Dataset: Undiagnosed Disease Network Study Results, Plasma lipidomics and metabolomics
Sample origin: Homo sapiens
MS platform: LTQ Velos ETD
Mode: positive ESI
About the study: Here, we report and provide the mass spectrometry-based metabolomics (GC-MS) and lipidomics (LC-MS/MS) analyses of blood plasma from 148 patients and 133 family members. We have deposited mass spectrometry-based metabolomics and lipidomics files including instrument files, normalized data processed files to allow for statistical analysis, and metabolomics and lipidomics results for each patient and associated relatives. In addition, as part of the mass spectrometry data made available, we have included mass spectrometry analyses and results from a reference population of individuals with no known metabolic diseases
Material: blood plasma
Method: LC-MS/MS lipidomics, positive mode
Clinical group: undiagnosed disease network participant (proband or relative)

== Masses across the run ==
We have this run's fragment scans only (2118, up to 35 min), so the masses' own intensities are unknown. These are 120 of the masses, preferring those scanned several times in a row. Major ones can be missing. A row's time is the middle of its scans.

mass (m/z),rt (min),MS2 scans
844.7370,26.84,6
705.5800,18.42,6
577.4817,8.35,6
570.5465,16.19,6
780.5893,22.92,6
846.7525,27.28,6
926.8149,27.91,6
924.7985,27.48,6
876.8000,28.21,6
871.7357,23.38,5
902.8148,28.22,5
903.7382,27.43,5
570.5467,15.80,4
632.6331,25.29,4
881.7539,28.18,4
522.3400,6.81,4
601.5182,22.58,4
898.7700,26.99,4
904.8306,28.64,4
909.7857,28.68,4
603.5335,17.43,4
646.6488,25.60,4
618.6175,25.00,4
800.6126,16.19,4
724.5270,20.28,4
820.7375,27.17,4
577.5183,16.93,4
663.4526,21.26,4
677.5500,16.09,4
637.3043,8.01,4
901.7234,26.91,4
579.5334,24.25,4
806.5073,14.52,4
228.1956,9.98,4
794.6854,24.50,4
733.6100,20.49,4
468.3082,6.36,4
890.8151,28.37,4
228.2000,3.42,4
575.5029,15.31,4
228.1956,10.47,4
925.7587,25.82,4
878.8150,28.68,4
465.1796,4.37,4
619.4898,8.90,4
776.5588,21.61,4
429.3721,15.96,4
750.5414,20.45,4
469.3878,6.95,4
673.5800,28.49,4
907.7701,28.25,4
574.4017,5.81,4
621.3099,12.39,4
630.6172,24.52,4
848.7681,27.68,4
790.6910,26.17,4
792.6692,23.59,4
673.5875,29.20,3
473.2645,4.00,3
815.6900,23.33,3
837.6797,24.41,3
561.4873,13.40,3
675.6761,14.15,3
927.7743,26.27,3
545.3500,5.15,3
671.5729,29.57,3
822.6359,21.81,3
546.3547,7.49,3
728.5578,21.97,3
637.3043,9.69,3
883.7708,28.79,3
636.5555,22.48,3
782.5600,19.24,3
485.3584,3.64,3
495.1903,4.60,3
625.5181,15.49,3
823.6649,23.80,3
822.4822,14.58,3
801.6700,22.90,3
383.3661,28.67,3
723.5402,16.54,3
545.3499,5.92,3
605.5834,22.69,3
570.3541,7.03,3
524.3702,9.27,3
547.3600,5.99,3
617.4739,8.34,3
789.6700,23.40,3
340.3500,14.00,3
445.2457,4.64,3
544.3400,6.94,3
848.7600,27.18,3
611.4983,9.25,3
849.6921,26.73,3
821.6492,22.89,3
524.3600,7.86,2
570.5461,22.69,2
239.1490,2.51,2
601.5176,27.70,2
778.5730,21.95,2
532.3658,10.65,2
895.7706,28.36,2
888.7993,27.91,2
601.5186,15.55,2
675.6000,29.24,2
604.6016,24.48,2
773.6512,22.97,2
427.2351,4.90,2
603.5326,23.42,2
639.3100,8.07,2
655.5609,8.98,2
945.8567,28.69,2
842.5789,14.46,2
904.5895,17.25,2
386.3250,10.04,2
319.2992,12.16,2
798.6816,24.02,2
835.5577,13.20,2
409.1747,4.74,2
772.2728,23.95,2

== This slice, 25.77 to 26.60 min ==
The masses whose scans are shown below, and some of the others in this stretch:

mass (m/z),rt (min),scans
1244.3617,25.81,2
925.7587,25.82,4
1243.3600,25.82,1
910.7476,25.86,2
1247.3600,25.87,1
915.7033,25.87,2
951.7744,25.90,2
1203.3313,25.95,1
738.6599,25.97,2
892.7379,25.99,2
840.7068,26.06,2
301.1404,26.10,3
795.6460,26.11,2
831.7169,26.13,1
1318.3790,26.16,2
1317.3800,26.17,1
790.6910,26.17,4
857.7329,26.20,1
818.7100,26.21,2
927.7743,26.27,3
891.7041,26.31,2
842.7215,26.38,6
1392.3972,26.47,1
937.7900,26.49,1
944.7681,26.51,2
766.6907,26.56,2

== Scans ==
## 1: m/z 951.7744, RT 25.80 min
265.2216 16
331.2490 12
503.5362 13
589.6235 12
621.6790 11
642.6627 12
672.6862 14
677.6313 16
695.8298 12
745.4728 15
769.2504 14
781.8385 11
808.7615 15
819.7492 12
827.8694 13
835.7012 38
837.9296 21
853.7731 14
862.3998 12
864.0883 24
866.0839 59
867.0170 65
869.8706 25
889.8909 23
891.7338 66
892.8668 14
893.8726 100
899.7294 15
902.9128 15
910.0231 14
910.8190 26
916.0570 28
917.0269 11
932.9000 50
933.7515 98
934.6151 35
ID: Best ion formula, uncertain: C59H103N2O7+. Another ion of the same compound would help confirm this.

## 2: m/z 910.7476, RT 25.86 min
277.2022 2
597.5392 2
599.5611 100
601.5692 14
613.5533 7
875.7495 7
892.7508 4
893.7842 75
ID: Best ion formula, uncertain: C57H100NO7+.
Assigned peaks: 613.5533 C41H73O3+; 601.5692 C44H73+; 599.5611 C37H75O5+

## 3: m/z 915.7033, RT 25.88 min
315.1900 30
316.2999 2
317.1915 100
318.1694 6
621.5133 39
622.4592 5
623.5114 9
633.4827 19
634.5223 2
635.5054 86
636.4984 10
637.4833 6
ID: Best ion formula, uncertain: C57H96NaO7+. Another ion of the same compound would help confirm this.

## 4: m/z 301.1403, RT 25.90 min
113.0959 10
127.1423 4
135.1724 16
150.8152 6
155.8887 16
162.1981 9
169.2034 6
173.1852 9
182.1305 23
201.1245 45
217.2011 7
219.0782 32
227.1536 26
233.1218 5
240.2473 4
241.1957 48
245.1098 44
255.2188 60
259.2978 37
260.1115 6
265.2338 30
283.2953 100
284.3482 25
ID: Best ion formula, uncertain: C16H22NaO4+. A better scan would help confirm this.

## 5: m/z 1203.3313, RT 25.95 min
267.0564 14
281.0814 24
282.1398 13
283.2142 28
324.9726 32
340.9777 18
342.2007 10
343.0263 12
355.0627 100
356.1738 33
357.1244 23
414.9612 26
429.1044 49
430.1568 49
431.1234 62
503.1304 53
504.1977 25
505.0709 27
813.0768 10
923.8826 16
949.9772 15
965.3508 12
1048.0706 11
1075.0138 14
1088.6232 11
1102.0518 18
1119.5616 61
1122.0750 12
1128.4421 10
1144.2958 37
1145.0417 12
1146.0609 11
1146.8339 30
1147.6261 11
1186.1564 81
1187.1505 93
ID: Likely siloxane background ion. A better scan would help confirm this. (p = 0.93)

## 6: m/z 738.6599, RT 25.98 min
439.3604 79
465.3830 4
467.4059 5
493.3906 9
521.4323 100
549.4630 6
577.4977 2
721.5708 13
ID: Composition C45H88NO6+; not identified further. A better scan would help confirm this. Some main peaks are unassigned, so the spectrum may be mixed.

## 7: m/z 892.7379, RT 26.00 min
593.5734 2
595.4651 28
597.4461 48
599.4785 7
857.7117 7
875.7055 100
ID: Best ion formula, uncertain: C57H98NO6+. A better scan would help confirm this.

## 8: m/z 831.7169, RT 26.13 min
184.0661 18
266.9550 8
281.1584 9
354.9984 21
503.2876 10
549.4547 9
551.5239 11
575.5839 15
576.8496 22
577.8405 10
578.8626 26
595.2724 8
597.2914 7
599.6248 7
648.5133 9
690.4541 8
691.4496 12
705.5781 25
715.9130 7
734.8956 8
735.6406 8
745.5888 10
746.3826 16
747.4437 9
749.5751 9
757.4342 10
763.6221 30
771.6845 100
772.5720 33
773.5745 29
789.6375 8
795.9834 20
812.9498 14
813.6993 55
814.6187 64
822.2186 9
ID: Best ion formula, uncertain: C51H95N2O6+. Another ion of the same compound would help confirm this.

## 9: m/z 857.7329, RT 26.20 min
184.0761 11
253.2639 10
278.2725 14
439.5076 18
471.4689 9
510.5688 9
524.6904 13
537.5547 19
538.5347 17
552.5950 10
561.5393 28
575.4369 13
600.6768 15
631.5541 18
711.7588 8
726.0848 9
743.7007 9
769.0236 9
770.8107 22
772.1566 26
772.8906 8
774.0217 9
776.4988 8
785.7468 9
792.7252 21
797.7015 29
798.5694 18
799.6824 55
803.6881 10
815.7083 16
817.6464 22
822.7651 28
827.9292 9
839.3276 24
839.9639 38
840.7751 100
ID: Best ion formula, uncertain: C53H97N2O6+. Another ion of the same compound would help confirm this.

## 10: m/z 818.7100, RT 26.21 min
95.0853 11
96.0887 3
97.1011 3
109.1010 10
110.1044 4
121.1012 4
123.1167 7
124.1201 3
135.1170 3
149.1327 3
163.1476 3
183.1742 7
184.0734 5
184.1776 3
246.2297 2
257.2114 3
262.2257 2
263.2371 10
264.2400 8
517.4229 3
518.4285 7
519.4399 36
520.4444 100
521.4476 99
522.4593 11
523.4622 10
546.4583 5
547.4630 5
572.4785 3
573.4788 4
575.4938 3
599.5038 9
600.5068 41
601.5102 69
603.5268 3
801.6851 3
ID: By mass alone: 123.1167 C9H15+, 109.1010 C8H13+, 95.0853 C7H11+. No confident formula. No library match.

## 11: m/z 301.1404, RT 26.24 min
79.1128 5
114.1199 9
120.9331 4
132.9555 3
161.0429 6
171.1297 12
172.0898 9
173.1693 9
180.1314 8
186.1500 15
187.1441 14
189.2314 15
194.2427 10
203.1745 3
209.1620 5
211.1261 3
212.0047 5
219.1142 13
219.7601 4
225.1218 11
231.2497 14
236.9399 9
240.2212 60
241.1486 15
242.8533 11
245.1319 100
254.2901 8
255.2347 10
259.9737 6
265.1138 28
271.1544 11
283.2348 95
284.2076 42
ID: Best ion formula, uncertain: C16H22NaO4+. A better scan would help confirm this.

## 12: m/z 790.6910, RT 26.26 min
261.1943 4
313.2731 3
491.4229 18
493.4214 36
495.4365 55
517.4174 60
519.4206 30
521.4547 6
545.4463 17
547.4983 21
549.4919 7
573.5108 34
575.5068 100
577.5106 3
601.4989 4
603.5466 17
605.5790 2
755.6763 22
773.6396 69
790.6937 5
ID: Composition C49H92NO6+; not identified further.

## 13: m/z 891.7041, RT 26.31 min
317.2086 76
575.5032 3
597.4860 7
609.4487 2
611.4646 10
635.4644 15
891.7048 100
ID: Best ion formula, uncertain: C55H96NaO7+.
Assigned peaks: 891.7048 C55H96NaO7+ (precursor); 635.4644 C39H64NaO5+; 575.5032 C37H67O4+; 317.2086 C18H30NaO3+

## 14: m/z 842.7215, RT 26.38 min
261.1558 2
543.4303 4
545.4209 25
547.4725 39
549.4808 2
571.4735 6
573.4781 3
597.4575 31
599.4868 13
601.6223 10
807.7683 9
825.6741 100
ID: Level 3: TG 50:5 | C53H92O6 | [M+NH4]+.
Assigned peaks: 571.4735 C37H63O4+; 547.4725 C35H63O4+; 545.4209 C34H57O5+

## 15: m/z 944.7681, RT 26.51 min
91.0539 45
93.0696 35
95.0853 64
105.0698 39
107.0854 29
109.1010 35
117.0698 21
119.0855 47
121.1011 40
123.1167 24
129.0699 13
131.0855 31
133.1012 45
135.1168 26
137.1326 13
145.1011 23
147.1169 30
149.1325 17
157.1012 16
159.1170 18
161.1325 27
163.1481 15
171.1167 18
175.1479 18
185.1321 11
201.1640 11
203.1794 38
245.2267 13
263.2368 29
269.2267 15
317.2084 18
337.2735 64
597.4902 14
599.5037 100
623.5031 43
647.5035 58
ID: Level 3: TG 58:10 | C61H98O6 | [M+NH4]+.
Assigned peaks: 647.5035 C43H67O4+; 623.5031 C41H67O4+; 599.5037 C39H67O4+; 597.4902 C42H63NO+•; 337.2735 C21H37O3+; 269.2267 C20H29+; 263.2368 C18H31O+; 245.2267 C18H29+; 203.1794 C15H23+; 201.1640 C15H21+; 185.1321 C14H17+; 175.1479 C13H19+; 171.1167 C13H15+; 163.1481 C12H19+; 161.1325 C12H17+; 159.1170 C12H15+; 157.1012 C12H13+; 149.1325 C11H17+; 147.1169 C11H15+; 145.1011 C11H13+; 137.1326 C10H17+; 135.1168 C10H15+; 133.1012 C10H13+; 131.0855 C10H11+; 129.0699 C10H9+; 123.1167 C9H15+; 121.1011 C9H13+; 119.0855 C9H11+; 117.0698 C9H9+; 109.1010 C8H13+; 107.0854 C8H11+; 105.0698 C8H9+; 95.0853 C7H11+; 93.0696 C7H9+; 91.0539 C7H7+

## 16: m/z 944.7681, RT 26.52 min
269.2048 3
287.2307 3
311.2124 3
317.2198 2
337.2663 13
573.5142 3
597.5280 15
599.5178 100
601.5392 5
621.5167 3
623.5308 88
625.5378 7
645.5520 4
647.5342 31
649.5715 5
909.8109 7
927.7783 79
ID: Best ion formula, uncertain: C61H102NO6+.

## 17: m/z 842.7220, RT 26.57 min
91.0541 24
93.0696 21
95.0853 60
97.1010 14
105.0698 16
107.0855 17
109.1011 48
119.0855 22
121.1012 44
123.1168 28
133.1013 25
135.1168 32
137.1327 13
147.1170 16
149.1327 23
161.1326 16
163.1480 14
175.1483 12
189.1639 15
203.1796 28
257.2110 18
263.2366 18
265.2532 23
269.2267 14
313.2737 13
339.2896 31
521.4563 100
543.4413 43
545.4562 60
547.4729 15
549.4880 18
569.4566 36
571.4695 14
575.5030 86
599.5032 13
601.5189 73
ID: Level 3: TG 50:5 | C53H92O6 | [M+NH4]+. Only the total of carbons and double bonds is known.
Assigned peaks: 601.5189 C39H69O4+; 599.5032 C39H67O4+; 575.5030 C37H67O4+; 571.4695 C37H63O4+; 569.4566 C37H61O4+; 549.4880 C35H65O4+; 547.4729 C35H63O4+; 545.4562 C35H61O4+; 543.4413 C35H59O4+; 521.4563 C33H61O4+; 339.2896 C21H39O3+; 313.2737 C19H37O3+; 269.2267 C20H29+; 265.2532 C18H33O+; 263.2366 C18H31O+; 257.2110 C15H29O3+; 203.1796 C15H23+; 189.1639 C14H21+; 175.1483 C13H19+; 163.1480 C12H19+; 161.1326 C12H17+; 149.1327 C11H17+; 147.1170 C11H15+; 137.1327 C10H17+; 135.1168 C10H15+; 133.1013 C10H13+; 123.1168 C9H15+; 121.1012 C9H13+; 119.0855 C9H11+; 109.1011 C8H13+; 107.0855 C8H11+; 105.0698 C8H9+; 97.1010 C7H13+; 95.0853 C7H11+; 93.0696 C7H9+; 91.0541 C7H7+

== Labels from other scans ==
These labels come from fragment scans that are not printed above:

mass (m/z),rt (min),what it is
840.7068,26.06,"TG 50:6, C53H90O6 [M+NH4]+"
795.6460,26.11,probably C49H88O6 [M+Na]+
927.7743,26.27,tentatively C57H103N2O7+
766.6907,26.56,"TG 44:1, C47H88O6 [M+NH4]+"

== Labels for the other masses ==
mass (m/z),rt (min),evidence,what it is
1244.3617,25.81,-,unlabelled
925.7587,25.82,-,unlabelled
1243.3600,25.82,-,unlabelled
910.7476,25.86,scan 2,tentatively C57H100NO7+
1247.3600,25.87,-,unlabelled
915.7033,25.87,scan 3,tentatively C57H96NaO7+
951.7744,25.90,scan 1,tentatively C59H103N2O7+
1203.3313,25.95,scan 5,probably a siloxane background ion
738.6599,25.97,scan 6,probably C45H88NO6+ (the spectrum may be mixed)
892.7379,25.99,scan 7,tentatively C57H98NO6+
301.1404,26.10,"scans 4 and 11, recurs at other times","tentatively C16H22NaO4+ (perhaps background, or a peak's tail)"
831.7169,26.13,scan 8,tentatively C51H95N2O6+
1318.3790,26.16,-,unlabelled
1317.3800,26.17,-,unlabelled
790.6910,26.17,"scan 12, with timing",probably [M+NH4]+ of the molecule that gives 795.6460 (C49H88O6)
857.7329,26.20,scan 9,tentatively C53H97N2O6+
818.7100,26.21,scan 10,unlabelled
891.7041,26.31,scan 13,tentatively C55H96NaO7+
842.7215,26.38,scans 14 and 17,"TG 50:5, C53H92O6 [M+NH4]+"
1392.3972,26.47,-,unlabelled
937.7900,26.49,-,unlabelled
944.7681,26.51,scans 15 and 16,"TG 58:10, C61H98O6 [M+NH4]+"

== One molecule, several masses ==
- At 26.11 min, 2 masses probably come from one molecule, C49H88O6: 795.6460 [M+Na]+ and 790.6910 [M+NH4]+.